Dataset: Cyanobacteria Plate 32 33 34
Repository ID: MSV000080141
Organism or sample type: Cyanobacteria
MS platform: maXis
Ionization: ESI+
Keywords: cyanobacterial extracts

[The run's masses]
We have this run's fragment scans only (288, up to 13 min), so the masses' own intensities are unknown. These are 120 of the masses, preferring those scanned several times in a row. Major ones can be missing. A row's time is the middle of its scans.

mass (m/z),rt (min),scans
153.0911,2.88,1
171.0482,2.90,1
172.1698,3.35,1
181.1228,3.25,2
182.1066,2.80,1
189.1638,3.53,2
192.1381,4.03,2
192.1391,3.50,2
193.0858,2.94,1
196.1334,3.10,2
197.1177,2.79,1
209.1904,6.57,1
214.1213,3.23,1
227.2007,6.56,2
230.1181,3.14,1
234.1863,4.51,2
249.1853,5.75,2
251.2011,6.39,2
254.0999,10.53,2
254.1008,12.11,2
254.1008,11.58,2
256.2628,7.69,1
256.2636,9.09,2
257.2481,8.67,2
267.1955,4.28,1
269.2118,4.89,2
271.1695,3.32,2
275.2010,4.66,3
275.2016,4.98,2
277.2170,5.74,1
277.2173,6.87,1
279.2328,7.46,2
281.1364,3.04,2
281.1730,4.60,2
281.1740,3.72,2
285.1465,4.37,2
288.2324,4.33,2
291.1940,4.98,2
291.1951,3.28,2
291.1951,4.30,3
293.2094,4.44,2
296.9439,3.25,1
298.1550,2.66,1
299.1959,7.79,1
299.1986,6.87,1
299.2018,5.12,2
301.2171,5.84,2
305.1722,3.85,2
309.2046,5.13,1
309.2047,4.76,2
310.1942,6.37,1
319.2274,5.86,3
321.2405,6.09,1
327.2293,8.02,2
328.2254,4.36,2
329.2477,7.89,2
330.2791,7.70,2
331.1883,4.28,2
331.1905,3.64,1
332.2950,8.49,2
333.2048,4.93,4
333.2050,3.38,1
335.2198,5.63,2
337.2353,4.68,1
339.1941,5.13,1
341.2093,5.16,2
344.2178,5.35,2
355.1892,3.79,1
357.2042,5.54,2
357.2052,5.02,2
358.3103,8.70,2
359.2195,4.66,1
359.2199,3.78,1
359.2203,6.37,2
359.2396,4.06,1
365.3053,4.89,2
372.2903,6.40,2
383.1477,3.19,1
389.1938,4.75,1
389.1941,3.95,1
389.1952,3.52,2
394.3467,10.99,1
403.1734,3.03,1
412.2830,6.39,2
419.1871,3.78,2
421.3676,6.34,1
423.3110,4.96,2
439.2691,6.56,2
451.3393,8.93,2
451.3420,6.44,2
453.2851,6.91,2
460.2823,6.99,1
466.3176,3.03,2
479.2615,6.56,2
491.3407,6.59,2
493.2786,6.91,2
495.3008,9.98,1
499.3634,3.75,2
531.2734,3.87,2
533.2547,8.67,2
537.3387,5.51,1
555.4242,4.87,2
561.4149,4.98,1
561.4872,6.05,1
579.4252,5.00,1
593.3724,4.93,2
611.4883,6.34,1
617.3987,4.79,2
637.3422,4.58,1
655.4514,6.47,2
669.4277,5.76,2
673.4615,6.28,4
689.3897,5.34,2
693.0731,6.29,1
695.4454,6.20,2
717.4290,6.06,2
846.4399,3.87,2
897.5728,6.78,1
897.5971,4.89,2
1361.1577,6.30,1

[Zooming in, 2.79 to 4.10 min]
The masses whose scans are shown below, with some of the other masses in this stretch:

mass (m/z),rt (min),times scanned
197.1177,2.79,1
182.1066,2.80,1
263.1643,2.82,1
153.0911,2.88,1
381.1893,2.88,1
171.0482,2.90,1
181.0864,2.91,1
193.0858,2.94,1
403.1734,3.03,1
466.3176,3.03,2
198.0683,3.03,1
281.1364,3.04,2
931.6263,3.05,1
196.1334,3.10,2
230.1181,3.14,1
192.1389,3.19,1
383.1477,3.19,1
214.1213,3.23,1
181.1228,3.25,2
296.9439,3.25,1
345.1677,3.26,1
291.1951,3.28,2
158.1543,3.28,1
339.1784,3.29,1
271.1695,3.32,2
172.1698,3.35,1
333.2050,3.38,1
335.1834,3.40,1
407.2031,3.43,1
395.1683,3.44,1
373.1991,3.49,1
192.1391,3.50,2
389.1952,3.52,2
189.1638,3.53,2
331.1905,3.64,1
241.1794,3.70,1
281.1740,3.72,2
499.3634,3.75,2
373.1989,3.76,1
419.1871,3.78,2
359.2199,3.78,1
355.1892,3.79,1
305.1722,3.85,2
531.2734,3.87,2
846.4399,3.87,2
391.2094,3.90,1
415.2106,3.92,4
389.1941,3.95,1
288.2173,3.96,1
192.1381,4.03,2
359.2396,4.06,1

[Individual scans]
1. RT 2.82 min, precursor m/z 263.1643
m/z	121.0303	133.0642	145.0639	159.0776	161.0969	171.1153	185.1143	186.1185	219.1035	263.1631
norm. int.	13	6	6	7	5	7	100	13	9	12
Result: Ion formula probably C16H23O3+. Some main peaks are unassigned, so the spectrum may be mixed.

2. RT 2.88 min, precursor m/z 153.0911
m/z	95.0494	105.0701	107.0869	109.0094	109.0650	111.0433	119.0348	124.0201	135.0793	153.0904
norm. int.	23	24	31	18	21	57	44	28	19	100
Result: C9H13O2+; most likely C9H12O2 as [M+H]+. No structure assigned. Confidence 0.84.
Peaks:
- 153.0904 C9H13O2+ (precursor)
- 135.0793 C9H11O+ (loss of H2O)
- 111.0433 C6H7O2+ (loss of C3H6)
- 109.0650 C7H9O+ (loss of C2H4O)
- 105.0701 C8H9+ (loss of CH4O2)
- 95.0494 C6H7O+ (loss of C3H6O)

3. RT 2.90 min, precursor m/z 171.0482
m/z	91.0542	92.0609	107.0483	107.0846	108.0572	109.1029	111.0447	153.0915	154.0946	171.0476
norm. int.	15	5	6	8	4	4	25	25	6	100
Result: C8H11O2S+; most likely C8H10O2S as [M+H]+. No structure assigned. Confidence 0.93.
Chance of each structure for C8H10O2S [M+H]+:
- methyl p-tolyl sulfone, Cc1ccc(S(C)(=O)=O)cc1 34%
- 1-methyl-2-methylsulfonylbenzene, Cc1ccccc1S(C)(=O)=O 7%
- not listed 59%
Peaks:
- 171.0476 C8H11O2S+ (precursor)
- 111.0447 C6H7O2+ (loss of C2H4S)
- 108.0572 C7H8O+•
- 107.0846 C8H11+ (loss of O2S)
- 107.0483 C7H7O+ (loss of CH4OS)
- 91.0542 C7H7+ (loss of CH4O2S)

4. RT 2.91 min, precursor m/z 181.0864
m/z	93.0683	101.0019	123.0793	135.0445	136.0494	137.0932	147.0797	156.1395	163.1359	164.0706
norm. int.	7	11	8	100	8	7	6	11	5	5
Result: C10H13O3+; most likely C10H12O3 as [M+H]+. No structure assigned. Confidence 0.97.
Peaks:
- 135.0445 C8H7O2+ (loss of C2H6O)
- 123.0793 C8H11O+ (loss of C2H2O2)

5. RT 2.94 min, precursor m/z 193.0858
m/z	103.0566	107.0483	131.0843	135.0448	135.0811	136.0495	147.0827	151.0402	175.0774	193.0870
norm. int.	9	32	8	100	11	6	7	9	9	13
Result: Ion formula probably C11H13O3+. May be an in-source fragment. Confidence 0.52.
Peaks:
- 193.0870 C11H13O3+ (precursor)
- 135.0811 C9H11O+ (loss of C2H2O2)
- 135.0448 C8H7O2+ (loss of C3H6O)
- 107.0483 C7H7O+ (loss of C4H6O2)

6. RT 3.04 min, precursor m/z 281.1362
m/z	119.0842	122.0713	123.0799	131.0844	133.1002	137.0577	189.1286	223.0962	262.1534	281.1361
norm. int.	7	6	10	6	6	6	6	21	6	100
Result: Ion formula probably C13H22NaO5+.

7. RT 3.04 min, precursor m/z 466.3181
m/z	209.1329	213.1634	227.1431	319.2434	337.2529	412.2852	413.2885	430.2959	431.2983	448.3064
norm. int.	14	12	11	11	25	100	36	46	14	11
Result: Putatively glycocholic acid (C26H43NO6, [M+H]+): CC(CCC(=O)NCC(=O)O)C1CCC2C3C(O)CC4CC(O)CCC4(C)C3CC(O)C12C. Belongs to Lipids and lipid-like molecules > Steroids and steroid derivatives.
Peaks:
- 448.3064 C26H42NO5+ (loss of H2O)
- 430.2959 C26H40NO4+ (loss of 2 H2O)
- 412.2852 C26H38NO3+ (loss of 3 H2O)
- 337.2529 C24H33O+
- 319.2434 C24H31+
- 227.1431 C16H19O+
- 213.1634 C16H21+
- 209.1329 C16H17+

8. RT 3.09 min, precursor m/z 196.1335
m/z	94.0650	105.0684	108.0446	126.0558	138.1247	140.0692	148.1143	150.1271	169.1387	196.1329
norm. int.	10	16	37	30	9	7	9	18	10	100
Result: Composition C11H18NO2+; not identified further. This scan alone may not settle the call. Confidence 0.97.
Peaks:
- 196.1329 C11H18NO2+ (precursor)
- 150.1271 C10H16N+ (loss of CH2O2)
- 126.0558 C6H8NO2+ (loss of C5H10)
- 108.0446 C6H6NO+ (loss of C5H12O)
- 94.0650 C6H8N+ (loss of C5H10O2)

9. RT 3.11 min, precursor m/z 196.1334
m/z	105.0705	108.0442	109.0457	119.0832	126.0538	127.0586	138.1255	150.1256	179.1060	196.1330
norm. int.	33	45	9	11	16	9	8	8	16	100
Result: Composition C11H18NO2+; not identified further. Confidence 0.99.
Peaks:
- 196.1330 C11H18NO2+ (precursor)
- 179.1060 C11H15O2+ (loss of NH3)
- 108.0442 C6H6NO+ (loss of C5H12O)
- 105.0705 C8H9+ (loss of C3H9NO2)

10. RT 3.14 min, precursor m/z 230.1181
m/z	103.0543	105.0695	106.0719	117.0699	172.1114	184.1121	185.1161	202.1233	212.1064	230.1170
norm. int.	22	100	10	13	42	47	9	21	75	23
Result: C14H16NO2+; most likely C14H15NO2 as [M+H]+. No structure assigned. Confidence 0.95.
Peaks:
- 230.1170 C14H16NO2+ (precursor)
- 212.1064 C14H14NO+ (loss of H2O)
- 202.1233 C13H16NO+ (loss of CO)
- 184.1121 C13H14N+ (loss of CH2O2)
- 172.1114 C12H14N+ (loss of C2H2O2)
- 117.0699 C9H9+ (loss of C5H7NO2)
- 105.0695 C8H9+ (loss of C6H7NO2)
- 103.0543 C8H7+ (loss of C6H9NO2)

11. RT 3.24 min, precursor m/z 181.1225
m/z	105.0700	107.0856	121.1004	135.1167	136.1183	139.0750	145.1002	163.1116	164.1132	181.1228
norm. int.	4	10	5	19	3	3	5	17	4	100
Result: Likely Dihydroactinidiolide, CC1(C)CCCC2(C)OC(=O)C=C12 (C11H16O2, [M+H]+). Confidence 0.74.
Chance of each structure for C11H16O2 [M+H]+:
- Dihydroactinidiolide, CC1(C)CCCC2(C)OC(=O)C=C12 74%
- 3,6,6-trimethyl-4,5,7,7a-tetrahydro-1-benzofuran-2-one, CC1=C2CCC(C)(C)CC2OC1=O 6%
- 3,4-dimethyl-1-oxaspiro[4.5]dec-3-en-2-one, CC1=C(C)C2(CCCCC2)OC1=O 5%
- not listed 15%
Peaks:
- 181.1228 C11H17O2+ (precursor)
- 163.1116 C11H15O+ (loss of H2O)
- 145.1002 C11H13+ (loss of 2 H2O)
- 139.0750 C8H11O2+ (loss of C3H6)
- 135.1167 C10H15+ (loss of CH2O2)
- 121.1004 C9H13+ (loss of C2H4O2)
- 107.0856 C8H11+ (loss of C3H6O2)
- 105.0700 C8H9+ (loss of C3H8O2)

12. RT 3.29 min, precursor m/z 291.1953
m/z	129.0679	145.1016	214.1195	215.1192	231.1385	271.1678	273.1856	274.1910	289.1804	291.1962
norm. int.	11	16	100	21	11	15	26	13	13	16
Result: Composition C18H27O3+; not identified further. Some main peaks are unassigned, so the spectrum may be mixed.

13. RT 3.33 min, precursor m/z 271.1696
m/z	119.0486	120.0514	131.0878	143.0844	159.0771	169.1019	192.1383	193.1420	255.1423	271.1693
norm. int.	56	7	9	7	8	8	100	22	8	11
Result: C18H23O2+; most likely C18H22O2 as [M+H]+. No structure assigned. Some main peaks are unassigned, so the spectrum may be mixed.

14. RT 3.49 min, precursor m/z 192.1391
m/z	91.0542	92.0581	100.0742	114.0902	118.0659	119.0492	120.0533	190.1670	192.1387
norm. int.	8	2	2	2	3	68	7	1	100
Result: Composition C12H18NO+; not identified further. Confidence 1.00. Class: Benzene and substituted derivatives.
Peaks:
- 192.1387 C12H18NO+ (precursor)
- 119.0492 C8H7O+ (loss of C4H11N)
- 118.0659 C8H8N+ (loss of C4H10O)
- 91.0542 C7H7+ (loss of C5H11NO)

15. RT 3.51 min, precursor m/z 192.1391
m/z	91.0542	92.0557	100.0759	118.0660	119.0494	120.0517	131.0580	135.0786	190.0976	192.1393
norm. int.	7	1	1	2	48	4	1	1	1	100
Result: Composition C12H18NO+; not identified further. Confidence 1.00. Class: Benzene and substituted derivatives.
Peaks:
- 192.1393 C12H18NO+ (precursor)
- 119.0494 C8H7O+ (loss of C4H11N)
- 118.0660 C8H8N+ (loss of C4H10O)
- 91.0542 C7H7+ (loss of C5H11NO)

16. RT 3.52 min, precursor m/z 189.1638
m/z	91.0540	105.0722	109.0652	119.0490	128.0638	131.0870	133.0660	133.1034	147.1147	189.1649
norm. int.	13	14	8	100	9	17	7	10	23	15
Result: Ion formula probably C14H21+. The call may need more than this one scan. Some main peaks are unassigned, so the spectrum may be mixed.

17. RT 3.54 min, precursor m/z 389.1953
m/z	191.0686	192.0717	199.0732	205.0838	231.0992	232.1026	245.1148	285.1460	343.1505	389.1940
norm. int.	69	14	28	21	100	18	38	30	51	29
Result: Ion formula probably C20H30NaO6+. This scan alone may not settle the call. Confidence 0.63.
Peaks:
- 389.1940 C20H30NaO6+ (precursor)
- 343.1505 C18H24NaO5+ (loss of C2H6O)
- 285.1460 C16H22NaO3+ (loss of C4H8O3)
- 245.1148 C13H18NaO3+ (loss of C7H12O3)
- 231.0992 C12H16NaO3+ (loss of C8H14O3)
- 205.0838 C10H14NaO3+ (loss of C10H16O3)
- 199.0732 C11H12NaO2+ (loss of C9H18O4)
- 191.0686 C9H12NaO3+ (loss of C11H18O3)

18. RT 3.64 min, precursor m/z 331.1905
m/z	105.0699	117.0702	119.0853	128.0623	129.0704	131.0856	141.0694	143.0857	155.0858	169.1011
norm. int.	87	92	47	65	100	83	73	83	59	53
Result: C20H27O4+; most likely C20H26O4 as [M+H]+. No structure assigned. Confidence 0.76.
Peaks:
- 169.1011 C13H13+ (loss of C7H14O4)
- 155.0858 C12H11+ (loss of C8H16O4)
- 143.0857 C11H11+ (loss of C9H16O4)
- 141.0694 C11H9+ (loss of C9H18O4)
- 131.0856 C10H11+
- 129.0704 C10H9+
- 128.0623 C10H8+•
- 119.0853 C9H11+
- 117.0702 C9H9+
- 105.0699 C8H9+

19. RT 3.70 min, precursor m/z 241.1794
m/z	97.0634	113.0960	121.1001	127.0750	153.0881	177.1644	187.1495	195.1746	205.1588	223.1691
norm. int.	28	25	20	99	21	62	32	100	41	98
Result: Ion formula probably C14H25O3+. Confidence 0.84.
Peaks:
- 223.1691 C14H23O2+ (loss of H2O)
- 205.1588 C14H21O+ (loss of 2 H2O)
- 195.1746 C13H23O+ (loss of CH2O2)
- 177.1644 C13H21+ (loss of CH2O2 + H2O)
- 127.0750 C7H11O2+ (loss of C7H14O)
- 121.1001 C9H13+ (loss of C5H12O3)
- 113.0960 C7H13O+ (loss of C7H12O2)

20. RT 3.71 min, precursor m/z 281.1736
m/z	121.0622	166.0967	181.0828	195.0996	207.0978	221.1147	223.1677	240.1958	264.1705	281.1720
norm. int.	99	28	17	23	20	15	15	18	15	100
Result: Formula: undetermined. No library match.

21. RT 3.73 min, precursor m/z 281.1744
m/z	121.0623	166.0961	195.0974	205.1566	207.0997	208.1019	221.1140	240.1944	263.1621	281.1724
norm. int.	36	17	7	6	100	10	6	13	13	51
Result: Ion formula probably C16H25O4+. The call may need more than this one scan.

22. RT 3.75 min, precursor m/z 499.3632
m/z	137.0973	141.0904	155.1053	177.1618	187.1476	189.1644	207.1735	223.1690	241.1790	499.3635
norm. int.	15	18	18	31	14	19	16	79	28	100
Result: Ion formula probably C28H51O7+. Confidence 0.70.
Peaks:
- 499.3635 C28H51O7+ (precursor)
- 241.1790 C14H25O3+
- 223.1690 C14H23O2+
- 207.1735 C14H23O+
- 189.1644 C14H21+
- 187.1476 C14H19+
- 141.0904 C8H13O2+

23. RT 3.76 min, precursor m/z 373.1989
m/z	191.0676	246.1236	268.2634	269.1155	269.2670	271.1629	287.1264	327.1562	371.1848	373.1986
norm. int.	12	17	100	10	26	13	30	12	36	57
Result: Ion formula probably C20H30NaO5+.

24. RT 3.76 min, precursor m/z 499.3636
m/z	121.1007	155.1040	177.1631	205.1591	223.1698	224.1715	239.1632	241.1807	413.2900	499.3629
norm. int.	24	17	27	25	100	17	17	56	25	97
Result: Ion formula probably C28H51O7+. Confidence 0.55.
Peaks:
- 499.3629 C28H51O7+ (precursor)
- 413.2900 C23H41O6+ (loss of C5H10O)
- 241.1807 C14H25O3+
- 239.1632 C14H23O3+
- 223.1698 C14H23O2+
- 205.1591 C14H21O+
- 177.1631 C13H21+
- 121.1007 C9H13+

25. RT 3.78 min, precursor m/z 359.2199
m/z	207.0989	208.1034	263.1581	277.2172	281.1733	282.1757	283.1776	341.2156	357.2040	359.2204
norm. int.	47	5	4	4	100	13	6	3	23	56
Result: Ion formula probably C20H32NaO4+. Confidence 0.67.
Peaks:
- 359.2204 C20H32NaO4+ (precursor)
- 281.1733 C14H26NaO4+ (loss of C6H6)
- 207.0989 C10H16NaO3+ (loss of C10H16O)

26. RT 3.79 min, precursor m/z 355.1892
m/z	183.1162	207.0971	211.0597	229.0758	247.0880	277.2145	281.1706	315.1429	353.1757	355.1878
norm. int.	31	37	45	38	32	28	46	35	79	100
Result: Ion formula probably C20H28NaO4+. This scan alone may not settle the call.

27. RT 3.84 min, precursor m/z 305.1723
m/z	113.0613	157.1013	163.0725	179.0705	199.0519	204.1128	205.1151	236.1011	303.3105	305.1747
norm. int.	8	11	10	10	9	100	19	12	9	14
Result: Formula: undetermined. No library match.

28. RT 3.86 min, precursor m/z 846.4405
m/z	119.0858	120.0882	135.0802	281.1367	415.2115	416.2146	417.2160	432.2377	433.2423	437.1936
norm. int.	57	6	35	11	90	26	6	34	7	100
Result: Ion formula probably C48H64NO12+. Another ion of the same compound would help confirm this. Confidence 0.67.
Peaks:
- 437.1936 C26H29O6+
- 432.2377 C24H34NO6+
- 415.2115 C24H31O6+
- 281.1367 C15H21O5+
- 135.0802 C9H11O+
- 119.0858 C9H11+

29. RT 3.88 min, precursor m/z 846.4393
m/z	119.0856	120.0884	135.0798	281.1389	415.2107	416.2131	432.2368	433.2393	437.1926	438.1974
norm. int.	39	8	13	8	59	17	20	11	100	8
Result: Ion formula probably C48H64NO12+. Another ion of the same compound would help confirm this. Confidence 0.69.
Peaks:
- 432.2368 C24H34NO6+
- 415.2107 C24H31O6+
- 281.1389 C15H21O5+
- 135.0798 C9H11O+
- 119.0856 C9H11+

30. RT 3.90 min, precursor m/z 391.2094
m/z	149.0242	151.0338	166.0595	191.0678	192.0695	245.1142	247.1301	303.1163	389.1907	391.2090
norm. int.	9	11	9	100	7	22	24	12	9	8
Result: Ion formula probably C17H31N2O8+. The call may need more than this one scan.

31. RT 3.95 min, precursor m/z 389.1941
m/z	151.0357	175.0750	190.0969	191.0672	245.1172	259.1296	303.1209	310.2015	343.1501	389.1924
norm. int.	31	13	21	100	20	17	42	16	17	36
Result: Mass differences fit C2H6O to 343.1501. Formula: undetermined. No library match.

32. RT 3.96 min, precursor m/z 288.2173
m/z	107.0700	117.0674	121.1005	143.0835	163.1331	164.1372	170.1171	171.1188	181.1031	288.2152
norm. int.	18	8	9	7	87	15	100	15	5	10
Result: Ion formula probably C15H30NO4+. Confidence 0.82.
Peaks:
- 288.2152 C15H30NO4+ (precursor)
- 170.1171 C9H16NO2+ (loss of C6H14O2)
- 163.1331 C8H19O3+ (loss of C7H11NO)
- 121.1005 C9H13+
- 107.0700 C4H11O3+ (loss of C11H19NO)

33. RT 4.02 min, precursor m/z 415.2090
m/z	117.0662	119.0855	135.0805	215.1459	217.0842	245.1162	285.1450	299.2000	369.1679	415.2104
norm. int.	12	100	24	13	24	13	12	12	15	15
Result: C22H32NaO6+; most likely C22H32O6 as [M+Na]+. No structure assigned. Confidence 0.72.
Peaks:
- 415.2104 C22H32NaO6+ (precursor)
- 369.1679 C20H26NaO5+ (loss of C2H6O)
- 285.1450 C16H22NaO3+ (loss of C6H10O3)
- 217.0842 C11H14NaO3+ (loss of C11H18O3)
- 135.0805 C9H11O+
- 119.0855 C9H11+

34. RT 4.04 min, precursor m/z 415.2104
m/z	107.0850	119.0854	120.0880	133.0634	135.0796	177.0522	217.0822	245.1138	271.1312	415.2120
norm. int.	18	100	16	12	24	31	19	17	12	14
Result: Ion formula probably C24H31O6+. Confidence 0.53.
Peaks:
- 415.2120 C24H31O6+ (precursor)
- 271.1312 C17H19O3+ (loss of C7H12O3)
- 135.0796 C9H11O+
- 119.0854 C9H11+
- 107.0850 C8H11+

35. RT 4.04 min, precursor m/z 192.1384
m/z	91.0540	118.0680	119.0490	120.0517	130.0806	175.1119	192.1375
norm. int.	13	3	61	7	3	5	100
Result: Composition C12H18NO+; not identified further. Confidence 1.00. Class: Benzene and substituted derivatives.
Peaks:
- 192.1375 C12H18NO+ (precursor)
- 175.1119 C12H15O+ (loss of NH3)
- 119.0490 C8H7O+ (loss of C4H11N)
- 91.0540 C7H7+ (loss of C5H11NO)

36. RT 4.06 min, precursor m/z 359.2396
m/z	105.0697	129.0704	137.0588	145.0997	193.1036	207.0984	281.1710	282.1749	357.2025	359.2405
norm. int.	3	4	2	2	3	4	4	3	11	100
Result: Ion formula probably C17H36NaO6+. Another ion of the same compound would help confirm this.

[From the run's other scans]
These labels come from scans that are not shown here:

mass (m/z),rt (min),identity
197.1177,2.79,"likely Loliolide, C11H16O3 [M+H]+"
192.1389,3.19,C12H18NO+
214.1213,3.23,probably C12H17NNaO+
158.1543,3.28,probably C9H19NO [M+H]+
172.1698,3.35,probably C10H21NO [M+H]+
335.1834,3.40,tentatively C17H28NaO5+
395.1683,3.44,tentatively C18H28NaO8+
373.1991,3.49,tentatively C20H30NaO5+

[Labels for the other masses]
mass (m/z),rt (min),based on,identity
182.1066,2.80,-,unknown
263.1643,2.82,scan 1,tentatively C16H23O3+ (the spectrum may be mixed)
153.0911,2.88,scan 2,probably C9H12O2 [M+H]+
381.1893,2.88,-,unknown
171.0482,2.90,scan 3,probably C8H10O2S [M+H]+
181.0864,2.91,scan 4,probably C10H12O3 [M+H]+
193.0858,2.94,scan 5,tentatively C11H13O3+
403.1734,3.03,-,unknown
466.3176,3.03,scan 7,"putatively glycocholic acid, C26H43NO6 [M+H]+"
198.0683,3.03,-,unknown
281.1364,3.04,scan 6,tentatively C13H22NaO5+
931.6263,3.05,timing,probably [2M+H]+ of the molecule that gives 466.3176 (putatively glycocholic acid)
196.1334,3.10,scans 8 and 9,probably C11H18NO2+
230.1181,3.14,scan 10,probably C14H15NO2 [M+H]+
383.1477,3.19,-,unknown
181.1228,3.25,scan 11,"likely Dihydroactinidiolide, C11H16O2 [M+H]+"
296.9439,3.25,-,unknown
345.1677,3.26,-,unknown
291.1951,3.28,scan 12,probably C18H27O3+ (the spectrum may be mixed)
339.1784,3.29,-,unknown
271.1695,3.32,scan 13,probably C18H22O2 [M+H]+ (the spectrum may be mixed)
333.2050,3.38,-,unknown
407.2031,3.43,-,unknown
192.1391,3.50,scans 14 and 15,C12H18NO+
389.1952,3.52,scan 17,tentatively C20H30NaO6+
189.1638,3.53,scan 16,tentatively C14H21+ (the spectrum may be mixed)
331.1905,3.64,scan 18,probably C20H26O4 [M+H]+
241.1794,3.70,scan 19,tentatively C14H25O3+
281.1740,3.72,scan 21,tentatively C16H25O4+
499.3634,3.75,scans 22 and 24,tentatively C28H51O7+
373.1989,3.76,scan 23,tentatively C20H30NaO5+
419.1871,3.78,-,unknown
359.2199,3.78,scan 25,tentatively C20H32NaO4+
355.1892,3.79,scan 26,tentatively C20H28NaO4+
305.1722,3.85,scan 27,unknown
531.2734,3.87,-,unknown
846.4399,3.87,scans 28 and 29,tentatively C48H64NO12+
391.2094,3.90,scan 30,tentatively C17H31N2O8+
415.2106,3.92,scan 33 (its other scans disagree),probably C22H32O6 [M+Na]+
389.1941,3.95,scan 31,unknown
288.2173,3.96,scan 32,tentatively C15H30NO4+
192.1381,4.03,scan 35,C12H18NO+
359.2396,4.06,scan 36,tentatively C17H36NaO6+

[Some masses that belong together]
- At 3.03 min, 2 masses probably come from one molecule, putatively glycocholic acid (C26H43NO6): 466.3176 [M+H]+ and 931.6263 [2M+H]+.